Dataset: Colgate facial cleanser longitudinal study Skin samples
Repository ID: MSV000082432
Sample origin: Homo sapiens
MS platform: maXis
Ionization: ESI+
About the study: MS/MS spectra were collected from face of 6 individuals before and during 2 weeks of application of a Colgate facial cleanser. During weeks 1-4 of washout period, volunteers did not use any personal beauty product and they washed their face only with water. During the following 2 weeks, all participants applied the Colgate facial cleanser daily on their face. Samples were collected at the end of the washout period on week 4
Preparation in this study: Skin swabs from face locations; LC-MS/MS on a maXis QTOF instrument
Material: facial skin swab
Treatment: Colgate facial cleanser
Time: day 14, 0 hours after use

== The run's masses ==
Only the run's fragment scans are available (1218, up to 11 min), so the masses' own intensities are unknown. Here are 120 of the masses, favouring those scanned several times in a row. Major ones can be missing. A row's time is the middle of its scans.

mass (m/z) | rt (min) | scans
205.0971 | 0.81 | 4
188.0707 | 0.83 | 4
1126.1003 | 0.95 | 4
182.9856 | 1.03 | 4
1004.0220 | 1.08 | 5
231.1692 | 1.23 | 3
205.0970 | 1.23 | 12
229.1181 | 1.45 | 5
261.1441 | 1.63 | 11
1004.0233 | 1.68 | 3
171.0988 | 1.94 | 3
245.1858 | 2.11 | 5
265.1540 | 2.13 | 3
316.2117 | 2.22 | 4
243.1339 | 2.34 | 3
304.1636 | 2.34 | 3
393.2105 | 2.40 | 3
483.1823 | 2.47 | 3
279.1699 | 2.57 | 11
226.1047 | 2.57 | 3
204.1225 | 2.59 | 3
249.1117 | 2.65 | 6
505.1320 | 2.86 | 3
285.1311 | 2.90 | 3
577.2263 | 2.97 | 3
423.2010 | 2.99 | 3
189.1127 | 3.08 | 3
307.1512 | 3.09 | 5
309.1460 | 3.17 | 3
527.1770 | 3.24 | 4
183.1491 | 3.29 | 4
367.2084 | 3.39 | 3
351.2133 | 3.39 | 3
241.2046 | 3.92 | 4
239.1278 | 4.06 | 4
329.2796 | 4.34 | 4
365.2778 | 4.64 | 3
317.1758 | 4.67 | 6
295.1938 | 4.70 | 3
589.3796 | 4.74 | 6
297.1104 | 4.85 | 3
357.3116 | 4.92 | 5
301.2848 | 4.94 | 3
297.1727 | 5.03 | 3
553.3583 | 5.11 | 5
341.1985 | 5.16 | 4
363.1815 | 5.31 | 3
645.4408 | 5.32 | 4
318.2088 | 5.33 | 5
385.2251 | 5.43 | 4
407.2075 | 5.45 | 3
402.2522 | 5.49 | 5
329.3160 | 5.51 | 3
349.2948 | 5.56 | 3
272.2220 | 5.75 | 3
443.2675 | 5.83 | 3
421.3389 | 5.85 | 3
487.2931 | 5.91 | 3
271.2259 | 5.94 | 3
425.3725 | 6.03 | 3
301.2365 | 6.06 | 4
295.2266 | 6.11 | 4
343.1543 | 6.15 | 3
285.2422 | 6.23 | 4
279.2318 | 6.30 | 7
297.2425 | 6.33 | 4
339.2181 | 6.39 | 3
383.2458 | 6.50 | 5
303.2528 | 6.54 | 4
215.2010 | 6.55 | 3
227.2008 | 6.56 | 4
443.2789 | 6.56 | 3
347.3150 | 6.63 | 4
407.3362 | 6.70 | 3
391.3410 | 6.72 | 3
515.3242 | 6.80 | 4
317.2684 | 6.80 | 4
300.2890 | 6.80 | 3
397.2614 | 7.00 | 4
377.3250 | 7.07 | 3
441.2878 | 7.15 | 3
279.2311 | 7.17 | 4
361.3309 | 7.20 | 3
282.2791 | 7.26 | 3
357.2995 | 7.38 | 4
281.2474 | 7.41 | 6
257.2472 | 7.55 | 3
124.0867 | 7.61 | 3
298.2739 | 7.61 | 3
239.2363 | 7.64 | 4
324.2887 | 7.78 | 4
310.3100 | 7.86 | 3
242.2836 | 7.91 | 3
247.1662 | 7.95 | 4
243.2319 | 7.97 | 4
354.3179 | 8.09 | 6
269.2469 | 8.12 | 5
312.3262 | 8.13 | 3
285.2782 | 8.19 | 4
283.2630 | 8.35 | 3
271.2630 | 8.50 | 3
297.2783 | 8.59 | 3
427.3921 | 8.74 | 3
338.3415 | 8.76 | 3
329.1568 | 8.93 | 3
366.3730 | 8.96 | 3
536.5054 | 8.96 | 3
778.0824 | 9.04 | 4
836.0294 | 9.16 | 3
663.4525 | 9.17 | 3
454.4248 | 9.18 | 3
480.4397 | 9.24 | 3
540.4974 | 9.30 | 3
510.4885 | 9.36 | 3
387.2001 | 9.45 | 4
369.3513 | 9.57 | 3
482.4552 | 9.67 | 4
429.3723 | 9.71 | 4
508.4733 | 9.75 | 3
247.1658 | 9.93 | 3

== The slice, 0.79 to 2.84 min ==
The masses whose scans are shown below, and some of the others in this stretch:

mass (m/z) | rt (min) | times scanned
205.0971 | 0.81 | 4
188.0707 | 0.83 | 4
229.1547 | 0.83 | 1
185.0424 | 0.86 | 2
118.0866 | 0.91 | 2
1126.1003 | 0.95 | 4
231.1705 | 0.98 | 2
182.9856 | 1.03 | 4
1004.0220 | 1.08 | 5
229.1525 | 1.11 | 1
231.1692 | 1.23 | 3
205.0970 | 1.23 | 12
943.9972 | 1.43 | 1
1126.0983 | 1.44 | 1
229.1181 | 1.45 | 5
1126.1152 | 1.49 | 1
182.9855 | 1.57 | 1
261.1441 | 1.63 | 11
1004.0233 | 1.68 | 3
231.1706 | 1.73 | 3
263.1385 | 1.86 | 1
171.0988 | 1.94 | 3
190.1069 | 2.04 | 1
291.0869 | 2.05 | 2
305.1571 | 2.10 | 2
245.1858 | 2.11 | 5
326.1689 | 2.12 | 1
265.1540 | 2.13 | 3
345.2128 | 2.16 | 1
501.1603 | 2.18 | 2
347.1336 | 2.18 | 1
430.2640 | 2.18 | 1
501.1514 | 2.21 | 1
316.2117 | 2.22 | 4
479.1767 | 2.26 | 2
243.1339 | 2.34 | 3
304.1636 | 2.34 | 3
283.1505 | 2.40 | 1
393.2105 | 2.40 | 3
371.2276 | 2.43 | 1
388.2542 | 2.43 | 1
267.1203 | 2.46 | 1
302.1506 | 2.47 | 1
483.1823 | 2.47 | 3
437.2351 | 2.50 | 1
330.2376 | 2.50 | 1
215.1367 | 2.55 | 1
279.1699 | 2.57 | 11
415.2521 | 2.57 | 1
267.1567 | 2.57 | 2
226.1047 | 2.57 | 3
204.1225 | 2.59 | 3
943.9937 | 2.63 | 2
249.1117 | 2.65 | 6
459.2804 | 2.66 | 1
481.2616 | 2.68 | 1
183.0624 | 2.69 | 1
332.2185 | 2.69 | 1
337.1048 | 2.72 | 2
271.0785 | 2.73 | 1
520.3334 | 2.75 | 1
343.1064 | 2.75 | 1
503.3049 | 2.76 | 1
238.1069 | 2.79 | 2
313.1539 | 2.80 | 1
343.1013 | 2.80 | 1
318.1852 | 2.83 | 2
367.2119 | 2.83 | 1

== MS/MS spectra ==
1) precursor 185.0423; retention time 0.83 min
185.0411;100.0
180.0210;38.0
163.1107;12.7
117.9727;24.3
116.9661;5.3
Best ion formula, uncertain: C12H9S+.

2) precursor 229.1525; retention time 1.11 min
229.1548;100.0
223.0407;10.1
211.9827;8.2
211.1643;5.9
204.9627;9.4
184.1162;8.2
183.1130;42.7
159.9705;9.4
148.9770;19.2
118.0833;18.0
Composition C11H21N2O3+; not identified further. A better scan would help confirm this.

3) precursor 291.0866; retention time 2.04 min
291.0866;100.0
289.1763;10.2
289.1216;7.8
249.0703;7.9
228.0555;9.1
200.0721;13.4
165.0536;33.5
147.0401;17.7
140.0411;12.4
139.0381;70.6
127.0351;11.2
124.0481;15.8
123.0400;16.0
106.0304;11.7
C15H15O6+; most likely C15H14O6 as [M+H]+. No structure assigned.

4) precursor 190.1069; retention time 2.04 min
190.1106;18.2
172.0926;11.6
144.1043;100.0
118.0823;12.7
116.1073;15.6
Composition C8H16NO4+; not identified further.

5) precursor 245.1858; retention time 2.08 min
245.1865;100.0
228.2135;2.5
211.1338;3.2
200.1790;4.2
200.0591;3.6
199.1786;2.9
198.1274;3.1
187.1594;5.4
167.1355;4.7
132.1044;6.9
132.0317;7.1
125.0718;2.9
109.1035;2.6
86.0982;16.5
C12H25N2O3+; most likely C12H24N2O3 as [M+H]+. No structure assigned.

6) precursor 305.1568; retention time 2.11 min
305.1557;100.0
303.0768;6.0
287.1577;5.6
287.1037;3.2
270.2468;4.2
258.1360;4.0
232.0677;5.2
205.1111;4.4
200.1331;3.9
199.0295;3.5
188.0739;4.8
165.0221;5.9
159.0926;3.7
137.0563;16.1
Composition C12H26NaO7+; not identified further. Another ion of the same compound would help confirm this.

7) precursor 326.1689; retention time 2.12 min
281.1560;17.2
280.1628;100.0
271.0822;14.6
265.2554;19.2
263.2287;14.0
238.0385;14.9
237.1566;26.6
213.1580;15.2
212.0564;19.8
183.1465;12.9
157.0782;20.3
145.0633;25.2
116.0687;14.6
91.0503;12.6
Mass differences fit CH2O2 to 280.1628. Formula candidates: C15H24N3O5+, score 0.12.

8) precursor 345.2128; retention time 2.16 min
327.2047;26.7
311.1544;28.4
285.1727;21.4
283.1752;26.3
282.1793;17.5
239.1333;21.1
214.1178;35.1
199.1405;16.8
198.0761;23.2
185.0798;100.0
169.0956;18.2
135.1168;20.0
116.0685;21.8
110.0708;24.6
Best ion formula, uncertain: C14H33O9+. Another ion of the same compound would help confirm this.

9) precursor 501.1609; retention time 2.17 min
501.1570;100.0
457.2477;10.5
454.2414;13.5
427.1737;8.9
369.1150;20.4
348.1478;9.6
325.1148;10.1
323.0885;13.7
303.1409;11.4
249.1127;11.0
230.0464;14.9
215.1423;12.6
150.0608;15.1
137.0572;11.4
Best ion formula, uncertain: C20H30NaO13+. A better scan would help confirm this. (p = 0.67).
Assigned peaks: 137.0572 C6H10NaO2+; 215.1423 C15H19O+; 249.1127 C14H17O4+; 325.1148 C12H21O10+; 369.1150 C15H22NaO9+; 501.1570 C20H30NaO13+ precursor

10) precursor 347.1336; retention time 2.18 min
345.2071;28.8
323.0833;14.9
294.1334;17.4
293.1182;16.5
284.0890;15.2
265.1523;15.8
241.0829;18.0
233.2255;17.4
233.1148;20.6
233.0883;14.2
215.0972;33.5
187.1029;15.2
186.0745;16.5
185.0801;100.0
Composition C15H23O9+; not identified further. A better scan would help confirm this. Some main peaks are unassigned, so the spectrum may be mixed.

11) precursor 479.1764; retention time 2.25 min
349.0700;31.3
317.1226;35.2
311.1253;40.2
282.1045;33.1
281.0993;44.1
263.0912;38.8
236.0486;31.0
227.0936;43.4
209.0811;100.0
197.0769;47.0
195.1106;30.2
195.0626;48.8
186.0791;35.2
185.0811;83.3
C20H31O13+; most likely C20H30O13 as [M+H]+. No structure assigned. Some main peaks are unassigned, so the spectrum may be mixed.

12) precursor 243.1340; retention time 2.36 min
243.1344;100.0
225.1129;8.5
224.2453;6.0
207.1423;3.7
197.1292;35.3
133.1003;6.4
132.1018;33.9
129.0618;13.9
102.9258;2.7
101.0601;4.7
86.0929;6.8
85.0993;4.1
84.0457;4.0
C11H19N2O4+; most likely C11H18N2O4 as [M+H]+. No structure assigned. (p = 0.90). Class: Carboxylic acids and derivatives. A better scan would help confirm this.
Assigned peaks: 101.0601 C5H9O2+; 132.1018 C6H14NO2+; 133.1003 C10H13+; 197.1292 C10H17N2O2+; 243.1344 C11H19N2O4+ precursor
Ranked candidates for C11H18N2O4 [M+H]+: Pyroglutamylleucine, CC(C)CC(NC(=O)C1CCC(=O)N1)C(=O)O: 0.42; PyroglutamylIsoleucine, CCC(C)C(NC(=O)C1CCC(=O)N1)C(=O)O: 0.13; 2-[(5-oxopyrrolidine-2-carbonyl)amino]hexanoic acid, CCCCC(NC(=O)C1CCC(=O)N1)C(=O)O: 0.09; none of these: 0.36

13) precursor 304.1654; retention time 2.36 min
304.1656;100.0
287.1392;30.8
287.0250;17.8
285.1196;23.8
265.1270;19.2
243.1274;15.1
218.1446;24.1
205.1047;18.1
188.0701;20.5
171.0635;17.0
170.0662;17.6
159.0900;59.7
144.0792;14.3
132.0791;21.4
C16H22N3O3+; most likely C16H21N3O3 as [M+H]+. No structure assigned. (p = 0.86). Class: Carboxylic acids and derivatives.
Assigned peaks: 188.0701 C11H10NO2+; 287.1392 C16H19N2O3+; 304.1656 C16H22N3O3+ precursor
Ranked candidates for C16H21N3O3 [M+H]+: tryptophylvaline, CC(C)C(NC(=O)C(N)Cc1c[nH]c2ccccc12)C(=O)O: 0.14; COC(=O)C(C)(C)NC(=O)C(N)Cc1c[nH]c2ccccc12 (in silico): 0.09; Val-trp, CC(C)C(N)C(=O)NC(Cc1c[nH]c2ccccc12)C(=O)O: 0.04; 2-(2-aminopentanoylamino)-3-(1H-indol-3-yl)propanoic acid, CCCC(N)C(=O)NC(Cc1c[nH]c2ccccc12)C(=O)O: 0.03; none of these: 0.70

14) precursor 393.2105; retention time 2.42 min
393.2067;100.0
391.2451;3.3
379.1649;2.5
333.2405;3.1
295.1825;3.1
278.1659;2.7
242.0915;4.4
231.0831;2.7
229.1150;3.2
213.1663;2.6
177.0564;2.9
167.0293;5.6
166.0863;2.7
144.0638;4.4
Best ion formula, uncertain: C16H34NaO9+. Another ion of the same compound would help confirm this.

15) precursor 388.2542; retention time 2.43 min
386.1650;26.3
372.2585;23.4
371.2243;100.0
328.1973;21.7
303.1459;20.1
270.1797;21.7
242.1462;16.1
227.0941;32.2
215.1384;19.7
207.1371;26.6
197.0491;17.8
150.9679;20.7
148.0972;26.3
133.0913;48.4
Composition C16H38NO9+; not identified further. A better scan would help confirm this.

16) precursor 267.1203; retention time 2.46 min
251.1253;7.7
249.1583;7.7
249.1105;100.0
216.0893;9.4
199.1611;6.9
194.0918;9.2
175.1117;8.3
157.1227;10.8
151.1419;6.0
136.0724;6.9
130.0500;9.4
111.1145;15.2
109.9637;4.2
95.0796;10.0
C14H19O5+; most likely C14H18O5 as [M+H]+. No structure assigned. A better scan would help confirm this. (p = 0.74).
Assigned peaks: 175.1117 C12H15O+; 249.1105 C14H17O4+

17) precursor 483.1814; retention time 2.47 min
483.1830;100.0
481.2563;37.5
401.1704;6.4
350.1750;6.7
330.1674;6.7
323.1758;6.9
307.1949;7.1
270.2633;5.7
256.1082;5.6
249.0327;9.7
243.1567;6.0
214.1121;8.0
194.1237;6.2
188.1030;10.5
Composition C21H32NaO11+; not identified further. Another ion of the same compound would help confirm this.

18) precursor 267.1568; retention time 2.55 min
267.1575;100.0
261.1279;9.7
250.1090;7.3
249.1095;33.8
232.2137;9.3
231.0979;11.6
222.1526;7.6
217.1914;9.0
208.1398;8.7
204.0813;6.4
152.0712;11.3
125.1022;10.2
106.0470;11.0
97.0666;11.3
Best ion formula, uncertain: C15H23O4+. A better scan would help confirm this.

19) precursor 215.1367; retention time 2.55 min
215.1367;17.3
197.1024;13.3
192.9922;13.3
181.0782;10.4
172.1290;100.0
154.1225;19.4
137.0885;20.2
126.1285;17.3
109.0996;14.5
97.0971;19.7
Composition C10H19N2O3+; not identified further. A better scan would help confirm this. Some main peaks are unassigned, so the spectrum may be mixed.

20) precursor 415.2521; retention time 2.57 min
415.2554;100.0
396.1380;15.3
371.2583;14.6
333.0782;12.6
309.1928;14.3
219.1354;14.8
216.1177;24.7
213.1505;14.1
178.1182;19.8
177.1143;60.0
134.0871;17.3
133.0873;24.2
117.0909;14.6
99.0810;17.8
Composition C18H39O10+; not identified further. A better scan would help confirm this.

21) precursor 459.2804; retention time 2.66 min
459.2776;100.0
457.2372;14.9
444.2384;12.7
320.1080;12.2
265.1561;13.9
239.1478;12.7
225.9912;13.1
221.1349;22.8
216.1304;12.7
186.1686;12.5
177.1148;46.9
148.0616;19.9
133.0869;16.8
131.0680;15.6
Best ion formula, uncertain: C20H43O11+. Some main peaks are unassigned, so the spectrum may be mixed.

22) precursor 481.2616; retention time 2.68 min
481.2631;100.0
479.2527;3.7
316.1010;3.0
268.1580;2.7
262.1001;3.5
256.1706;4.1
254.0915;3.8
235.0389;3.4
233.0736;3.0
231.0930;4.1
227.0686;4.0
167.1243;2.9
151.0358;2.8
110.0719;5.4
Composition C20H42NaO11+; not identified further. Another ion of the same compound would help confirm this.

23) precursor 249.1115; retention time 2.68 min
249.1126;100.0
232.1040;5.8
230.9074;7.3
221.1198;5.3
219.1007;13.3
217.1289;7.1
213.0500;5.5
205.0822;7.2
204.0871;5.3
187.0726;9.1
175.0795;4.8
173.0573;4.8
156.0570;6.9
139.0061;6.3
Best ion formula, uncertain: C14H17O4+.

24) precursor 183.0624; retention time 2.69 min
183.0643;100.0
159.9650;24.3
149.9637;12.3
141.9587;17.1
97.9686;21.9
Likely inorganic or metal-containing ion. A better scan would help confirm this. (p = 0.75)

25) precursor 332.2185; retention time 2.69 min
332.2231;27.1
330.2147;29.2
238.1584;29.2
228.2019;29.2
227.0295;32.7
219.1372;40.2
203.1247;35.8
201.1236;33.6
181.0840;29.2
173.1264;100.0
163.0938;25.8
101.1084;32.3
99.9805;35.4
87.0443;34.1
Best ion formula, uncertain: C15H30N3O5+. A better scan would help confirm this.

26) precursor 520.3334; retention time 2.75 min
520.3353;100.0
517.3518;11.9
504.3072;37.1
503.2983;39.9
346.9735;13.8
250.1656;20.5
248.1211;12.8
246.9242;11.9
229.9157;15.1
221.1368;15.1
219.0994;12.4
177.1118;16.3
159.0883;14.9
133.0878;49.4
Best ion formula, uncertain: C22H50NO12+.

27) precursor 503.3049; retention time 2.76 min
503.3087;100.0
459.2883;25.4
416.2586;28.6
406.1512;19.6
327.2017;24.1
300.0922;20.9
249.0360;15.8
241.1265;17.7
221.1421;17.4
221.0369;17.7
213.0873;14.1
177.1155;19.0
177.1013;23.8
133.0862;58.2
Composition C22H47O12+; not identified further. A better scan would help confirm this.

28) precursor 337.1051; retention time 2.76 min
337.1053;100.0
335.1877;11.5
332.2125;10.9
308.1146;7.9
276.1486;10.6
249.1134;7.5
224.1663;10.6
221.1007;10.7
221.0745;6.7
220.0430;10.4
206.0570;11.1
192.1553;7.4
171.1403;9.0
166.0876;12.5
Best ion formula, uncertain: C18H18NaO5+. Another ion of the same compound would help confirm this.

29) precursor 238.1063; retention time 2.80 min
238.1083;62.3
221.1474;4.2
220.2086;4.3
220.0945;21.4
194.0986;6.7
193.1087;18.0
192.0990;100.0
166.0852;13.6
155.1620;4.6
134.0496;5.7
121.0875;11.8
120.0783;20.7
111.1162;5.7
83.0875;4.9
Composition C12H16NO4+; not identified further. A better scan would help confirm this.

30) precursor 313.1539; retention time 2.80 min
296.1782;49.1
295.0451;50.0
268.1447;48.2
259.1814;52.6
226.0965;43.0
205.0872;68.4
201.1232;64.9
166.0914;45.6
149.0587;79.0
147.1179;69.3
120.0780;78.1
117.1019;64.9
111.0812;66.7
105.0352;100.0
Small ions: 147.1179 C11H15+, 117.1019 C5H13N2O+, 111.0812 C7H11O+.

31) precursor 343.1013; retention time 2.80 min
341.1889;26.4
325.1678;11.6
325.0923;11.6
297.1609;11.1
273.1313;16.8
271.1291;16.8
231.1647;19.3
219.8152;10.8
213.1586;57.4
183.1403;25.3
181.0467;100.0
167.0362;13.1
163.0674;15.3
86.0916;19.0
Best ion formula, uncertain: C15H19O9+. A better scan would help confirm this. Some main peaks are unassigned, so the spectrum may be mixed.

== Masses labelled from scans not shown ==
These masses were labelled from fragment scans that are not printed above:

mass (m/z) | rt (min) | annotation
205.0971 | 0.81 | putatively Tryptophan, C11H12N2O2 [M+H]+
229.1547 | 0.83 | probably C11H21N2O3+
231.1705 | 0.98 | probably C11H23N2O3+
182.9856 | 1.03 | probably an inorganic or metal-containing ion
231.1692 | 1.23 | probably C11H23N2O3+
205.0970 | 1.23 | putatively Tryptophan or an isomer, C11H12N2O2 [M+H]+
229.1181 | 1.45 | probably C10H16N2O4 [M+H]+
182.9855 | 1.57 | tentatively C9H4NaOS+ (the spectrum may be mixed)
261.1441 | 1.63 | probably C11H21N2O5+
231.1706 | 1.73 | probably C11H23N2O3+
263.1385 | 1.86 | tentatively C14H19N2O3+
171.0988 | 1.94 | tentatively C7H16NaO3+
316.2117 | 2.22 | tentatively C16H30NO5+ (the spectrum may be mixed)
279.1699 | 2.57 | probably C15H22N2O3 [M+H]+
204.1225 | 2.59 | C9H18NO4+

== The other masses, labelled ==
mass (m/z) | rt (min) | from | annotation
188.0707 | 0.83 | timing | probably [M+H-NH3]+ of the molecule that gives 205.0971 (putatively Tryptophan)
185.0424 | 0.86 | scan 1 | tentatively C12H9S+
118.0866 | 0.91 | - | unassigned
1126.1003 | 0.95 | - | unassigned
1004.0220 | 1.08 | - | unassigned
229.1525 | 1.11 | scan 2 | probably C11H21N2O3+
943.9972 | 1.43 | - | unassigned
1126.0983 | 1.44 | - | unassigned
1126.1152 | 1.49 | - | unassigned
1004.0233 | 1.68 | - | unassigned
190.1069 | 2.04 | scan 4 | probably C8H16NO4+
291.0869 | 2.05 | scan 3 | probably C15H14O6 [M+H]+
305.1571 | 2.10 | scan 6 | probably C12H26NaO7+
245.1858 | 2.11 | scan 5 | probably C12H24N2O3 [M+H]+
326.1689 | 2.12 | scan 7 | unassigned
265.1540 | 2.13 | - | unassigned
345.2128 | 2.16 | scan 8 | tentatively C14H33O9+
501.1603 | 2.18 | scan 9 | tentatively C20H30NaO13+
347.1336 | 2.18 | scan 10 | probably C15H23O9+ (the spectrum may be mixed)
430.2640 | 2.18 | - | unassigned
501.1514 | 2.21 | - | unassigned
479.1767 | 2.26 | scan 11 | probably C20H30O13 [M+H]+ (the spectrum may be mixed)
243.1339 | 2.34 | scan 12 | probably C11H18N2O4 [M+H]+
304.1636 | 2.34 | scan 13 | probably C16H21N3O3 [M+H]+
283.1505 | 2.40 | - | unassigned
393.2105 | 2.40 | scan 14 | tentatively C16H34NaO9+
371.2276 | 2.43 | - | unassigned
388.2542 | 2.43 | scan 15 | probably C16H38NO9+
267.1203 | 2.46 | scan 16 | probably C14H18O5 [M+H]+
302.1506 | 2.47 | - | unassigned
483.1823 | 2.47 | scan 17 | probably C21H32NaO11+
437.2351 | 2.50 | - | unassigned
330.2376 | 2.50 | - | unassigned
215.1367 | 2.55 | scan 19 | probably C10H19N2O3+ (the spectrum may be mixed)
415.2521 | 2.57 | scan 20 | probably C18H39O10+
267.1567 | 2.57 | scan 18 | tentatively C15H23O4+
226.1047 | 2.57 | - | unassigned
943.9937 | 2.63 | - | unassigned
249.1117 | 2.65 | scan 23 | tentatively C14H17O4+
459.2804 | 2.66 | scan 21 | tentatively C20H43O11+ (the spectrum may be mixed)
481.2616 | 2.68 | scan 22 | probably C20H42NaO11+
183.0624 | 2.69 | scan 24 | probably an inorganic or metal-containing ion
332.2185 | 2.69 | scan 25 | tentatively C15H30N3O5+
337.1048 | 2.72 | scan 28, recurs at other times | tentatively C18H18NaO5+ (perhaps background, or a peak's tail)
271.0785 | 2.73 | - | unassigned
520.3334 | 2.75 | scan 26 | tentatively C22H50NO12+
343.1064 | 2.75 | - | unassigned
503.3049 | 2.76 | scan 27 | probably C22H47O12+
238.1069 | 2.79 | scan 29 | probably C12H16NO4+
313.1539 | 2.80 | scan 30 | unassigned
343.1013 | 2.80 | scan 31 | tentatively C15H19O9+ (the spectrum may be mixed)
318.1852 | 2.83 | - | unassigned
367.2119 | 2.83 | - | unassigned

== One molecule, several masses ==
- At 0.81 min, 2 masses probably come from one molecule, putatively Tryptophan (C11H12N2O2): 205.0971 [M+H]+ and 188.0707 [M+H-NH3]+.